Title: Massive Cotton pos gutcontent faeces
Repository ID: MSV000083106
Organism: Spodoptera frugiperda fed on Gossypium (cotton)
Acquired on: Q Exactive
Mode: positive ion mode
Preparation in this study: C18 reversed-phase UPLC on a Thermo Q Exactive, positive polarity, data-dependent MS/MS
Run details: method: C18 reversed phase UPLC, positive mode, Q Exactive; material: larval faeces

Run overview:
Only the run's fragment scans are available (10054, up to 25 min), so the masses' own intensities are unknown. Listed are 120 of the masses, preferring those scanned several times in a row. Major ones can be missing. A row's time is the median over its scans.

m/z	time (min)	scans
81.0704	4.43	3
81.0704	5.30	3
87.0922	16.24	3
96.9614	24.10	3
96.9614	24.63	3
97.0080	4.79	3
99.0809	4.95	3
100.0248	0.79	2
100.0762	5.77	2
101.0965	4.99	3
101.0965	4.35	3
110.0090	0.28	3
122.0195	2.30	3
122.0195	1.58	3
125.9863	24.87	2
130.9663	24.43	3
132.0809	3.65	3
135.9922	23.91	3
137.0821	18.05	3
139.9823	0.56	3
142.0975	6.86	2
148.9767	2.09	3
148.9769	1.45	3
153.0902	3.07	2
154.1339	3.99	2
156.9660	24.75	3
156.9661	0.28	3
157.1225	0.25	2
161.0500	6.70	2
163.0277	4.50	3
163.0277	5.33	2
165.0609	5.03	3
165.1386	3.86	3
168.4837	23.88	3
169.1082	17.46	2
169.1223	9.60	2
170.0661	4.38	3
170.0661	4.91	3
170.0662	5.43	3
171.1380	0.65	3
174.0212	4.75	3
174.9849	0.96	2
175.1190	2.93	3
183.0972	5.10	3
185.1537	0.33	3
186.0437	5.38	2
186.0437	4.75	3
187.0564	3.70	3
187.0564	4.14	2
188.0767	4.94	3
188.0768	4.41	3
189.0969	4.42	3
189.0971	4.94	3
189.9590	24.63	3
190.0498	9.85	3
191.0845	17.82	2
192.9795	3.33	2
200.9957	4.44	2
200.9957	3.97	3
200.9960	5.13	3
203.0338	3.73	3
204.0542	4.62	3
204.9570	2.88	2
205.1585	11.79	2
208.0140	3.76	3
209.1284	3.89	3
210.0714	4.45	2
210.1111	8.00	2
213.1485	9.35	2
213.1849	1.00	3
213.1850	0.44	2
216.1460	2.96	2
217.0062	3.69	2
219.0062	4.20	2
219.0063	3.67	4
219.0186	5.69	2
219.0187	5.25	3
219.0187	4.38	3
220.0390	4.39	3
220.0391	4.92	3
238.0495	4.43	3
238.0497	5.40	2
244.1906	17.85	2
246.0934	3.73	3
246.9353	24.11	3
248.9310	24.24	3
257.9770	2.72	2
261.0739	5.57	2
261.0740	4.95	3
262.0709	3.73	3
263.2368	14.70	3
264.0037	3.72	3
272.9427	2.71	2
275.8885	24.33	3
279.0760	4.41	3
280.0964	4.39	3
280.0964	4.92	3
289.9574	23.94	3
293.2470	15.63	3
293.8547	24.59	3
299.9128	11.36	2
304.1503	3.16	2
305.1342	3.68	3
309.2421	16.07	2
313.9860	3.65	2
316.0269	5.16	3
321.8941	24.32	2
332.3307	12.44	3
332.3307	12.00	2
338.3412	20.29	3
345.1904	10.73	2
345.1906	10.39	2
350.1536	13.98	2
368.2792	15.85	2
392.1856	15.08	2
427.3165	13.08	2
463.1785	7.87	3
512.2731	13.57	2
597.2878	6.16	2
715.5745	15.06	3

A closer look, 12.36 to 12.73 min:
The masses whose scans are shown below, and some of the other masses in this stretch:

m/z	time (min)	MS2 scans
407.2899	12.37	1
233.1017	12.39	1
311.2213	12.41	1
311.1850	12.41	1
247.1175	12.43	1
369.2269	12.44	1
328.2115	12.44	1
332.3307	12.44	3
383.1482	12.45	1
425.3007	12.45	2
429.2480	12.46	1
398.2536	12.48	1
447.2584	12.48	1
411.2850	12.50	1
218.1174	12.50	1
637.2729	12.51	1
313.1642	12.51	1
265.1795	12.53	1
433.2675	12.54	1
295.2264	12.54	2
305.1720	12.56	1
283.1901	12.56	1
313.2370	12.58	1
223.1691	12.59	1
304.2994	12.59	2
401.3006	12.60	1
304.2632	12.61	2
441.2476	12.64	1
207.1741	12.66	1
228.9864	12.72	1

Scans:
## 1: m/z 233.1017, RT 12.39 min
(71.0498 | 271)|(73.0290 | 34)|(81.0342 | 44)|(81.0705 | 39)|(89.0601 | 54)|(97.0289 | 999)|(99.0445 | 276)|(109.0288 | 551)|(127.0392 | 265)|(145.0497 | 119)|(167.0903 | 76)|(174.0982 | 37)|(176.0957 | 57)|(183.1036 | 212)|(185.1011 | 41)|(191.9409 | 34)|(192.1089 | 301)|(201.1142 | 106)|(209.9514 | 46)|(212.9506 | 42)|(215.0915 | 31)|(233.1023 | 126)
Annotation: Ion formula C10H17O6+; adduct and structure open. Estimated probability 0.98.
Peaks:
233.1023 C10H17O6+ (precursor)
145.0497 C6H9O4+ loss of C4H8O2
127.0392 C6H7O3+
109.0288 C6H5O2+
99.0445 C5H7O2+
97.0289 C5H5O2+
89.0601 C4H9O2+
81.0342 C5H5O+
71.0498 C4H7O+

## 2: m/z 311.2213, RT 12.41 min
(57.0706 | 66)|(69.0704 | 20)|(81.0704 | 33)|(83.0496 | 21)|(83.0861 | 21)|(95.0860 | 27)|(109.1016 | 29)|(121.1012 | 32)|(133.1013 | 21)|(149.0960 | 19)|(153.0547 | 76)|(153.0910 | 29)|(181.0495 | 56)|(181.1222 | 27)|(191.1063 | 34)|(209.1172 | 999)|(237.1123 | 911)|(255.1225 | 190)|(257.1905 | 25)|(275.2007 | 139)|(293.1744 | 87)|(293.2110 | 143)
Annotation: Ion formula probably C18H31O4+. A better scan would help confirm this. Estimated probability 0.85.
Peaks:
293.2110 C18H29O3+ loss of H2O
275.2007 C18H27O2+ loss of 2 H2O
209.1172 C12H17O3+
153.0547 C8H9O3+
57.0706 C4H9+

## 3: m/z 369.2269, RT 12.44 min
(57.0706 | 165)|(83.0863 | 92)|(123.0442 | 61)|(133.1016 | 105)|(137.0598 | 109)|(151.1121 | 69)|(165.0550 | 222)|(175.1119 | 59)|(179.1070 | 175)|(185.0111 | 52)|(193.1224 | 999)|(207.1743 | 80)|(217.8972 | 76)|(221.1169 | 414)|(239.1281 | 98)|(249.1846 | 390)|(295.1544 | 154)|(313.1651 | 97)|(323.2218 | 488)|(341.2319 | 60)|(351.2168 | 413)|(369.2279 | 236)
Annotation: Likely formula C20H32O6 ([M+H]+, ion C20H33O6+). Estimated probability 0.74.
Peaks:
369.2279 C20H33O6+ (precursor)
351.2168 C20H31O5+ loss of H2O
323.2218 C19H31O4+ loss of CH2O2
313.1651 C16H25O6+ loss of C4H8
295.1544 C16H23O5+ loss of C4H10O
239.1281 C13H19O4+
207.1743 C14H23O+
193.1224 C12H17O2+
179.1070 C11H15O2+
175.1119 C12H15O+
165.0550 C9H9O3+
151.1121 C10H15O+
137.0598 C8H9O2+
133.1016 C10H13+
123.0442 C7H7O2+
83.0863 C6H11+
57.0706 C4H9+

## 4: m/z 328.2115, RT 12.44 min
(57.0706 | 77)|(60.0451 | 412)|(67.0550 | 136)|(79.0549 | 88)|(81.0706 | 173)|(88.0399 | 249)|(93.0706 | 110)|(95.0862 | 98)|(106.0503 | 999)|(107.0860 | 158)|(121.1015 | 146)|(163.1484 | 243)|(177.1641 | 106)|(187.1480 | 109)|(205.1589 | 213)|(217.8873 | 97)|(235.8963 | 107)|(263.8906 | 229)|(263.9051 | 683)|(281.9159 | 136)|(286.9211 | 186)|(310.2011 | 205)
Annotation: Ion formula C17H30NO5+; adduct and structure open. Estimated probability 1.00.
Peaks:
310.2011 C17H28NO4+ loss of H2O
205.1589 C14H21O+
187.1480 C14H19+
177.1641 C13H21+
163.1484 C12H19+
121.1015 C9H13+
107.0860 C8H11+
106.0503 C3H8NO3+
95.0862 C7H11+
93.0706 C7H9+
88.0399 C3H6NO2+
81.0706 C6H9+
79.0549 C6H7+
67.0550 C5H7+
60.0451 C2H6NO+
57.0706 C4H9+

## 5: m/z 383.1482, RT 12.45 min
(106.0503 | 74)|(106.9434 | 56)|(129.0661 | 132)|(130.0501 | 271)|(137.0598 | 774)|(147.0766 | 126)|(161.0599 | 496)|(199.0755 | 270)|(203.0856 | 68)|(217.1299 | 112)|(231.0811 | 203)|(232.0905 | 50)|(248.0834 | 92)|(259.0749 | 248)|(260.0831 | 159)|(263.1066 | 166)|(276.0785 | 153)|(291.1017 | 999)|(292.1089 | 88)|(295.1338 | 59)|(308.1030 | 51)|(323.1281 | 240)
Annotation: Ion formula C22H23O6+; adduct and structure open. Estimated probability 1.00.
Peaks:
323.1281 C20H19O4+ loss of C2H4O2
295.1338 C19H19O3+ loss of C3H4O3
291.1017 C19H15O3+ loss of C3H8O3
276.0785 C18H12O3+•
263.1066 C18H15O2+
260.0831 C18H12O2+•
231.0811 C17H11O+
203.0856 C16H11+
199.0755 C13H11O2+
161.0599 C10H9O2+
137.0598 C8H9O2+

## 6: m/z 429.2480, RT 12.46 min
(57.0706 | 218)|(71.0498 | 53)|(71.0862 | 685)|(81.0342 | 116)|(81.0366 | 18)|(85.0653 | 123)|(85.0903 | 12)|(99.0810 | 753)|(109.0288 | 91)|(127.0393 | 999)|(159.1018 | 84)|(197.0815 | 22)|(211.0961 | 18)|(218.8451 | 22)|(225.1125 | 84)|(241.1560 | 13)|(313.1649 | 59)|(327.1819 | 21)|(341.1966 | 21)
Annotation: Ion formula C22H37O8+; adduct and structure open. Estimated probability 1.00. Class: Saccharolipids.
Peaks:
313.1649 C16H25O6+
225.1125 C12H17O4+
159.1018 C8H15O3+
127.0393 C6H7O3+
109.0288 C6H5O2+
99.0810 C6H11O+
85.0653 C5H9O+
81.0342 C5H5O+
71.0862 C5H11+
71.0498 C4H7O+
57.0706 C4H9+

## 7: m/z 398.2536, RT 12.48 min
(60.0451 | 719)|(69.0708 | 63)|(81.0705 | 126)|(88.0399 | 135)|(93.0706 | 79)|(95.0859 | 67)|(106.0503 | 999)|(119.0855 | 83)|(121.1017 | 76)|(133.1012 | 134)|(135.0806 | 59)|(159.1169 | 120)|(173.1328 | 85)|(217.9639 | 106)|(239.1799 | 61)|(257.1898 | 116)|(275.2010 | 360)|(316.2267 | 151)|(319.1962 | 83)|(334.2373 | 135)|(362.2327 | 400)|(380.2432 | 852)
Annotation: Ion formula C21H36NO6+; adduct and structure open. Estimated probability 1.00.
Peaks:
380.2432 C21H34NO5+ loss of H2O
362.2327 C21H32NO4+ loss of 2 H2O
275.2010 C18H27O2+
257.1898 C18H25O+
239.1799 C18H23+
173.1328 C13H17+
159.1169 C12H15+
135.0806 C9H11O+
133.1012 C10H13+
121.1017 C9H13+
119.0855 C9H11+
106.0503 C3H8NO3+
95.0859 C7H11+
93.0706 C7H9+
88.0399 C3H6NO2+
81.0705 C6H9+
69.0708 C5H9+
60.0451 C2H6NO+

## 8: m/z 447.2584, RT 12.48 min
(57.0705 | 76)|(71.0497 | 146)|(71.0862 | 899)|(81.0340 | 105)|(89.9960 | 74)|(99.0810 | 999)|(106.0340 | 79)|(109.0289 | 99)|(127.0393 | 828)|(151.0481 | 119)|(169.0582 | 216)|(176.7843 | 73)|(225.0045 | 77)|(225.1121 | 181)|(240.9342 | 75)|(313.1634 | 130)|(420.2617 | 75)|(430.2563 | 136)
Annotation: Ion formula probably C22H39O9+. Estimated probability 0.81.
Peaks:
430.2563 C22H38O8+•
225.1121 C12H17O4+
127.0393 C6H7O3+
109.0289 C6H5O2+
99.0810 C6H11O+
81.0340 C5H5O+
71.0862 C5H11+
71.0497 C4H7O+
57.0705 C4H9+

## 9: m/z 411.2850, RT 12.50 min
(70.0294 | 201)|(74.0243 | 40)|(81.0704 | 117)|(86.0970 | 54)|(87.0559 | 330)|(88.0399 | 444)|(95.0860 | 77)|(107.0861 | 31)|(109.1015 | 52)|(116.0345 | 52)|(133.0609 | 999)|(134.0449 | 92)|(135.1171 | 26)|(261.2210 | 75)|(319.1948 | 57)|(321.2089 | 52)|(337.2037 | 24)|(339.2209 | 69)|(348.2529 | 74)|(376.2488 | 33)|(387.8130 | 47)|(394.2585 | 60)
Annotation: Level 3: related to FA 18:3 amide of asparagine, with +H2O (+18.0106 Da). Ion formula C22H39N2O5+. Reads as water added: a hydrated form, or a less dehydrated ion of the same compound. The formula is firmer than the structure.
Peaks:
376.2488 C22H34NO4+ loss of H2O + NH3
135.1171 C10H15+
134.0449 C4H8NO4+
133.0609 C4H9N2O3+
116.0345 C4H6NO3+
109.1015 C8H13+
107.0861 C8H11+
95.0860 C7H11+
88.0399 C3H6NO2+
87.0559 C3H7N2O+
81.0704 C6H9+
74.0243 C2H4NO2+
70.0294 C3H4NO+

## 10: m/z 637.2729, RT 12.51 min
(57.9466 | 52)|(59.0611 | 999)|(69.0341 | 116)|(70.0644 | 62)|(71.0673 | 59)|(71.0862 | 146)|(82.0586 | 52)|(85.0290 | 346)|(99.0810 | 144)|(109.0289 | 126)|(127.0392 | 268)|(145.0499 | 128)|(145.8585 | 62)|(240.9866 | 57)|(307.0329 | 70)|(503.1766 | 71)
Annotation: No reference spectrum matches. No confident formula. Fragments with one fitting formula: 145.0499 C6H9O4+, 127.0392 C6H7O3+, 109.0289 C6H5O2+, 99.0810 C6H11O+, 85.0290 C4H5O2+, 71.0862 C5H11+, 69.0341 C4H5O+, 59.0611 C2H7N2+.

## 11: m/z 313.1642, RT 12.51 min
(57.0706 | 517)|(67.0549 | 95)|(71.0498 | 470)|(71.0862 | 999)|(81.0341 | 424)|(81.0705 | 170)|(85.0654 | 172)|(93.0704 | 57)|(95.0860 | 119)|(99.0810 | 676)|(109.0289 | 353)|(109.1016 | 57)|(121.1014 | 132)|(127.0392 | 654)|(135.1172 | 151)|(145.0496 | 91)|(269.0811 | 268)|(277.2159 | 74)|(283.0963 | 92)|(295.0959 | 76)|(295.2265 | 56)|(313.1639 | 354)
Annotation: Ion formula probably C16H25O6+. Estimated probability 0.83.
Peaks:
313.1639 C16H25O6+ (precursor)
145.0496 C6H9O4+
135.1172 C10H15+
127.0392 C6H7O3+
121.1014 C9H13+
109.1016 C8H13+
109.0289 C6H5O2+
99.0810 C6H11O+
95.0860 C7H11+
93.0704 C7H9+
85.0654 C5H9O+
81.0705 C6H9+
81.0341 C5H5O+
71.0862 C5H11+
71.0498 C4H7O+
67.0549 C5H7+
57.0706 C4H9+

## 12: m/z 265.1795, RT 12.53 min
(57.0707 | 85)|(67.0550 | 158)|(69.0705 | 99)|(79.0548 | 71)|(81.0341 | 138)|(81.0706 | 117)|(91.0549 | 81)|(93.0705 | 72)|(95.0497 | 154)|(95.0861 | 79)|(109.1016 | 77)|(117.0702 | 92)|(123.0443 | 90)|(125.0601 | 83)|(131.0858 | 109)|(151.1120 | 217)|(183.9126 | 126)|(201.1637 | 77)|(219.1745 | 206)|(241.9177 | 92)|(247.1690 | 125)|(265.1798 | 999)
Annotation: Ion formula C16H25O3+; adduct and structure open. Estimated probability 0.99.
Peaks:
265.1798 C16H25O3+ (precursor)
247.1690 C16H23O2+ loss of H2O
219.1745 C15H23O+ loss of CH2O2
201.1637 C15H21+ loss of CH2O2 + H2O
151.1120 C10H15O+
131.0858 C10H11+
125.0601 C7H9O2+
123.0443 C7H7O2+
117.0702 C9H9+
109.1016 C8H13+
95.0861 C7H11+
95.0497 C6H7O+
93.0705 C7H9+
91.0549 C7H7+
81.0706 C6H9+
81.0341 C5H5O+
79.0548 C6H7+
69.0705 C5H9+
67.0550 C5H7+
57.0707 C4H9+

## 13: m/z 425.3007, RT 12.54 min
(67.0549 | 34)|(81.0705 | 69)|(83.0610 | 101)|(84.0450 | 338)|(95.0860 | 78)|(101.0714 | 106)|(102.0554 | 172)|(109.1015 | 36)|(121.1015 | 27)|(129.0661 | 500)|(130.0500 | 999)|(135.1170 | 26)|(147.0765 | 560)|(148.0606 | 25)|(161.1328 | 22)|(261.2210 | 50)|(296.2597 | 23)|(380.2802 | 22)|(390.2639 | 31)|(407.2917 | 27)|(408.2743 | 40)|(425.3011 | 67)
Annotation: Likely formula C23H40N2O5 ([M+H]+, ion C23H41N2O5+). Estimated probability 0.90. Class: Carboxylic acids and derivatives.
Peaks:
425.3011 C23H41N2O5+ (precursor)
147.0765 C5H11N2O3+
130.0500 C5H8NO3+
129.0661 C5H9N2O2+
102.0554 C4H8NO2+
101.0714 C4H9N2O+
95.0860 C7H11+
84.0450 C4H6NO+
83.0610 C4H7N2+
81.0705 C6H9+

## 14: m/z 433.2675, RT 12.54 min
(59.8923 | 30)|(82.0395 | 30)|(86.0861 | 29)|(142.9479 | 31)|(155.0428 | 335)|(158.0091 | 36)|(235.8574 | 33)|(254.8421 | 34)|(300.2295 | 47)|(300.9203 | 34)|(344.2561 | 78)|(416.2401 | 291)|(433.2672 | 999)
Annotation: Ion formula probably C22H38N2NaO5+. Estimated probability 0.72.
Peaks:
433.2672 C22H38N2NaO5+ (precursor)
344.2561 C20H35NNaO2+ loss of C2H3NO3
158.0091 C5H4NO5+
155.0428 C4H8N2NaO3+

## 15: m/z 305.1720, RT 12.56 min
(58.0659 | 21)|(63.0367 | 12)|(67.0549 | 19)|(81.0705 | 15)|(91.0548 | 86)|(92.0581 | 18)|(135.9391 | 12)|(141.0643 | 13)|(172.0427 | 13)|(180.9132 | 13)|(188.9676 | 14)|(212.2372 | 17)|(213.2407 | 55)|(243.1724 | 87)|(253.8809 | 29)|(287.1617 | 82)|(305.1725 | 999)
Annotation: Ion formula probably C16H26NaO4+. Estimated probability 0.79.
Peaks:
305.1725 C16H26NaO4+ (precursor)
287.1617 C16H24NaO3+ loss of H2O
243.1724 C15H24NaO+ loss of CH2O3
91.0548 C7H7+
81.0705 C6H9+
67.0549 C5H7+

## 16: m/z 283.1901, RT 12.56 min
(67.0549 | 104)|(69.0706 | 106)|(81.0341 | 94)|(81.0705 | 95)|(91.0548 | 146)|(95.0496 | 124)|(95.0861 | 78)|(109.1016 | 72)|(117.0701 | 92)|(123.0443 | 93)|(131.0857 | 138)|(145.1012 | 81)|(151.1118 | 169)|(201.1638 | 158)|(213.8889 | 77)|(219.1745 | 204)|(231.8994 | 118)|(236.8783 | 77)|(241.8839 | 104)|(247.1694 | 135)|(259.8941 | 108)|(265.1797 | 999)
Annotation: Likely formula C16H26O4 ([M+H]+, ion C16H27O4+). Estimated probability 0.82.
Peaks:
265.1797 C16H25O3+ loss of H2O
247.1694 C16H23O2+ loss of 2 H2O
219.1745 C15H23O+ loss of CH2O2 + H2O
201.1638 C15H21+
151.1118 C10H15O+
145.1012 C11H13+
131.0857 C10H11+
123.0443 C7H7O2+
117.0701 C9H9+
109.1016 C8H13+
95.0861 C7H11+
95.0496 C6H7O+
91.0548 C7H7+
81.0705 C6H9+
81.0341 C5H5O+
69.0706 C5H9+
67.0549 C5H7+

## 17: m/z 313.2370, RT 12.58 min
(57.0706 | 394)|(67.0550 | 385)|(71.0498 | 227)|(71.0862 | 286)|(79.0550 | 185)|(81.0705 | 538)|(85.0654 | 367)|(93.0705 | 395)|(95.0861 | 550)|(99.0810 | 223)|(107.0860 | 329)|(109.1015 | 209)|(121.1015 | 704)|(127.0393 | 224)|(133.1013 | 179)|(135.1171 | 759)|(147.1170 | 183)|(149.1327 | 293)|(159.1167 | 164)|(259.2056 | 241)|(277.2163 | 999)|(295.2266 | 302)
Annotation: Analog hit: FA 18:2;O3 | [M+H-H2O]+ | delta +2.0157 | +H2. Ion formula C18H33O4+. Probably two more hydrogens (a reduced form); the site is not known. The link is tentative.
Peaks:
295.2266 C18H31O3+ loss of H2O
277.2163 C18H29O2+ loss of 2 H2O
259.2056 C18H27O+ loss of 3 H2O
159.1167 C12H15+
149.1327 C11H17+
147.1170 C11H15+
135.1171 C10H15+
133.1013 C10H13+
121.1015 C9H13+
109.1015 C8H13+
107.0860 C8H11+
99.0810 C6H11O+
95.0861 C7H11+
93.0705 C7H9+
85.0654 C5H9O+
81.0705 C6H9+
79.0550 C6H7+
71.0862 C5H11+
67.0550 C5H7+
57.0706 C4H9+

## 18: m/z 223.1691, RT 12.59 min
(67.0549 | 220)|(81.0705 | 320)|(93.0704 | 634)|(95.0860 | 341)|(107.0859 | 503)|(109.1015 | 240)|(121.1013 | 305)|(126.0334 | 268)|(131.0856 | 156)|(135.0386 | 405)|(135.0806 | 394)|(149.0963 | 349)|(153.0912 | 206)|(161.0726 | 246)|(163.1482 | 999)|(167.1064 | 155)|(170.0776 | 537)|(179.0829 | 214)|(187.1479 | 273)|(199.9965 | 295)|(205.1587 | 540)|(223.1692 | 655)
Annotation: Ion formula C14H23O2+; adduct and structure open. Estimated probability 1.00.
Peaks:
223.1692 C14H23O2+ (precursor)
205.1587 C14H21O+ loss of H2O
187.1479 C14H19+ loss of 2 H2O
167.1064 C10H15O2+ loss of C4H8
163.1482 C12H19+ loss of C2H4O2
153.0912 C9H13O2+ loss of C5H10
149.0963 C10H13O+ loss of C4H10O
135.0806 C9H11O+ loss of C5H12O
121.1013 C9H13+
109.1015 C8H13+
107.0859 C8H11+
95.0860 C7H11+
93.0704 C7H9+
81.0705 C6H9+
67.0549 C5H7+

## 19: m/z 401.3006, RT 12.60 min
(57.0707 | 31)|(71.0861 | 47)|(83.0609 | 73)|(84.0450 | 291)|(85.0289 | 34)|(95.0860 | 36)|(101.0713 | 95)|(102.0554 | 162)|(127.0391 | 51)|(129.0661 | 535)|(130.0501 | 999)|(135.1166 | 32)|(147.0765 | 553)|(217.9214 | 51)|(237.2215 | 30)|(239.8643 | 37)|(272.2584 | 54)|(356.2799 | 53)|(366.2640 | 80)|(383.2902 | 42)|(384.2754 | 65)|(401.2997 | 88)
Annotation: Likely formula C21H40N2O5 ([M+H]+, ion C21H41N2O5+). Estimated probability 0.98. Class: Carboxylic acids and derivatives.
Ranked candidates for C21H40N2O5 [M+H]+:
CCCCCCCCC(O)CCCCCCC(=O)NC(CCC(N)=O)C(=O)O (in silico) 0.09
3-hydroxyhexadecanoyl glutamine, CCCCCCCCCCCCCC(O)CC(=O)NC(CCC(N)=O)C(=O)O (in silico) 0.07
NC(=O)CCC(NC(=O)CCCCCCCCCCCCCCCO)C(=O)O (in silico) 0.05
none of these 0.79
Peaks:
401.2997 C21H41N2O5+ (precursor)
384.2754 C21H38NO5+ loss of NH3
366.2640 C21H36NO4+ loss of H2O + NH3
356.2799 C20H38NO4+ loss of CH3NO
272.2584 C16H34NO2+
147.0765 C5H11N2O3+
130.0501 C5H8NO3+
129.0661 C5H9N2O2+
127.0391 C6H7O3+
102.0554 C4H8NO2+
101.0713 C4H9N2O+
84.0450 C4H6NO+
83.0609 C4H7N2+
71.0861 C5H11+

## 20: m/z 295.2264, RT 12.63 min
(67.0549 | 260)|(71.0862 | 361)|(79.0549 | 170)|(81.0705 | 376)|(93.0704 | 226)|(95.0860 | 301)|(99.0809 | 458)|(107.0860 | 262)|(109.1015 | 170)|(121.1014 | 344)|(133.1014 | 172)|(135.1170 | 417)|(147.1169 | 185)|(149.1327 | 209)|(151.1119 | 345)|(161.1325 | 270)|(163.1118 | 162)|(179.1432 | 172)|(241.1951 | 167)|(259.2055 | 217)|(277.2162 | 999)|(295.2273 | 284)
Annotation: Ion formula C18H31O3+; adduct and structure open. Estimated probability 1.00.
Peaks:
295.2273 C18H31O3+ (precursor)
277.2162 C18H29O2+ loss of H2O
259.2055 C18H27O+ loss of 2 H2O
241.1951 C18H25+ loss of 3 H2O
179.1432 C12H19O+
163.1118 C11H15O+
161.1325 C12H17+
151.1119 C10H15O+
149.1327 C11H17+
147.1169 C11H15+
135.1170 C10H15+
133.1014 C10H13+
121.1014 C9H13+
109.1015 C8H13+
107.0860 C8H11+
99.0809 C6H11O+
95.0860 C7H11+
93.0704 C7H9+
81.0705 C6H9+
79.0549 C6H7+
71.0862 C5H11+
67.0549 C5H7+

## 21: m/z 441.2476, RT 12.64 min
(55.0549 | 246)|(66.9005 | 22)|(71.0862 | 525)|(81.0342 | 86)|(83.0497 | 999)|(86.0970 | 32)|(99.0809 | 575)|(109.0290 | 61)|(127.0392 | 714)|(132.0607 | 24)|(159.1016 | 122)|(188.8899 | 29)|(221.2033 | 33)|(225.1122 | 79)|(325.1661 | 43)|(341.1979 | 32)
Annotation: Ion formula C23H37O8+; adduct and structure open. Estimated probability 0.97.
Peaks:
325.1661 C17H25O6+
225.1122 C12H17O4+
159.1016 C8H15O3+
127.0392 C6H7O3+
109.0290 C6H5O2+
99.0809 C6H11O+
83.0497 C5H7O+
81.0342 C5H5O+
71.0862 C5H11+
55.0549 C4H7+

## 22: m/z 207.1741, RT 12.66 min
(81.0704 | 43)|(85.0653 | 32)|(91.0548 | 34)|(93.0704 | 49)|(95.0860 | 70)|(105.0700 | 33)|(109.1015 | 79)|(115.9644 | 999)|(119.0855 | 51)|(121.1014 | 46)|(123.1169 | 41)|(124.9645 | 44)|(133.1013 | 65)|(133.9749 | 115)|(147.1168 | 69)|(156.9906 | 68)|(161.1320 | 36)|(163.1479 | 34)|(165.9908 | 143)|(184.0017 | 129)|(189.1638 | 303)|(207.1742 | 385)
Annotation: Likely formula C14H22O ([M+H]+, ion C14H23O+). Some main peaks are unassigned, so the spectrum may be mixed.

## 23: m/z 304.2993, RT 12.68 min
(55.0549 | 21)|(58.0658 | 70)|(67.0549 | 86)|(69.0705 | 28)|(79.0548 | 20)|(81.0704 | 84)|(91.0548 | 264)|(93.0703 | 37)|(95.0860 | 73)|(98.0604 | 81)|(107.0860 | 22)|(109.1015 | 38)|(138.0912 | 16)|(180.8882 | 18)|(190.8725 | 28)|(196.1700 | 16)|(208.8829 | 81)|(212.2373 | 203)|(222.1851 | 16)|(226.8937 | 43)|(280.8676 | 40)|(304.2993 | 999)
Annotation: Ion formula C21H38N+; adduct and structure open. Estimated probability 0.99.
Peaks:
304.2993 C21H38N+ (precursor)
212.2373 C14H30N+ loss of C7H8
109.1015 C8H13+
107.0860 C8H11+
95.0860 C7H11+
93.0703 C7H9+
91.0548 C7H7+
81.0704 C6H9+
79.0548 C6H7+
69.0705 C5H9+
67.0549 C5H7+
58.0658 C3H8N+
55.0549 C4H7+

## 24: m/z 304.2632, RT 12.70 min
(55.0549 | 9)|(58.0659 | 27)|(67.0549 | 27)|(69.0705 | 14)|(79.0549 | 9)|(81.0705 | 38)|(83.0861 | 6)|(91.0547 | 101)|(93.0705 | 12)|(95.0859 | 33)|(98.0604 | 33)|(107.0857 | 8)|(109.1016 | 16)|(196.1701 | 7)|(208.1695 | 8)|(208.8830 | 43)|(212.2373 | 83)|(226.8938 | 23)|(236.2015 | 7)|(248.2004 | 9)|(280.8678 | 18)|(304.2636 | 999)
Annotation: Ion formula C20H34NO+; adduct and structure open. Estimated probability 0.97.
Peaks:
304.2636 C20H34NO+ (precursor)
236.2015 C15H26NO+ loss of C5H8
212.2373 C14H30N+ loss of C6H4O
208.1695 C13H22NO+ loss of C7H12
196.1701 C12H22NO+
109.1016 C8H13+
107.0857 C8H11+
98.0604 C5H8NO+
95.0859 C7H11+
93.0705 C7H9+
91.0547 C7H7+
83.0861 C6H11+
81.0705 C6H9+
79.0549 C6H7+
69.0705 C5H9+
67.0549 C5H7+
58.0659 C3H8N+
55.0549 C4H7+

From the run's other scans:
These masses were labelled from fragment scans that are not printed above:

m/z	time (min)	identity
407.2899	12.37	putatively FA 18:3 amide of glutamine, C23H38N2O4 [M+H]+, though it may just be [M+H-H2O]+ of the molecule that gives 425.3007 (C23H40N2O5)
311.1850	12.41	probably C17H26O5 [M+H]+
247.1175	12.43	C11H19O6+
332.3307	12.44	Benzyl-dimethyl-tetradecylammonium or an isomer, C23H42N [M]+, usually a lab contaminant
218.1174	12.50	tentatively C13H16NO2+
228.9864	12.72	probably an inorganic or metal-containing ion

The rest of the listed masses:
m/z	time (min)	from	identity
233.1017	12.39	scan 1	C10H17O6+
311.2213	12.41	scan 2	tentatively C18H31O4+
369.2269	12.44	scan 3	probably C20H32O6 [M+H]+
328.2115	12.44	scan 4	C17H30NO5+
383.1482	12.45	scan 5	C22H23O6+
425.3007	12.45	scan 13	probably C23H40N2O5 [M+H]+
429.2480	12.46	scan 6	C22H37O8+
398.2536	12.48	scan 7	C21H36NO6+
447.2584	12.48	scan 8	tentatively C22H39O9+
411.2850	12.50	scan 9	C22H39N2O5+
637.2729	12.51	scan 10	unlabelled
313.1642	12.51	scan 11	tentatively C16H25O6+
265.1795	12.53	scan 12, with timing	probably [M+H-H2O]+ of the molecule that gives 283.1901 (C16H26O4)
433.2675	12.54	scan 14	tentatively C22H38N2NaO5+
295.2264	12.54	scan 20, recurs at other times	C18H31O3+ (perhaps background, or a peak's tail)
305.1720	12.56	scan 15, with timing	probably [M+Na]+ of the molecule that gives 283.1901 (C16H26O4)
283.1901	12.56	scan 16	probably C16H26O4 [M+H]+
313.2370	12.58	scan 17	C18H33O4+
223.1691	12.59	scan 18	C14H23O2+
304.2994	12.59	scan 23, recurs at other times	C21H38N+ (perhaps background, or a peak's tail)
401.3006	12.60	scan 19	probably C21H40N2O5 [M+H]+
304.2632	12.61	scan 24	C20H34NO+
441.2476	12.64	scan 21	C23H37O8+
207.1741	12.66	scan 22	probably C14H22O [M+H]+ (the spectrum may be mixed)

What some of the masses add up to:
- At 12.56 min, 3 masses probably come from one molecule, C16H26O4: 283.1901 [M+H]+, 305.1720 [M+Na]+ and 265.1795 [M+H-H2O]+.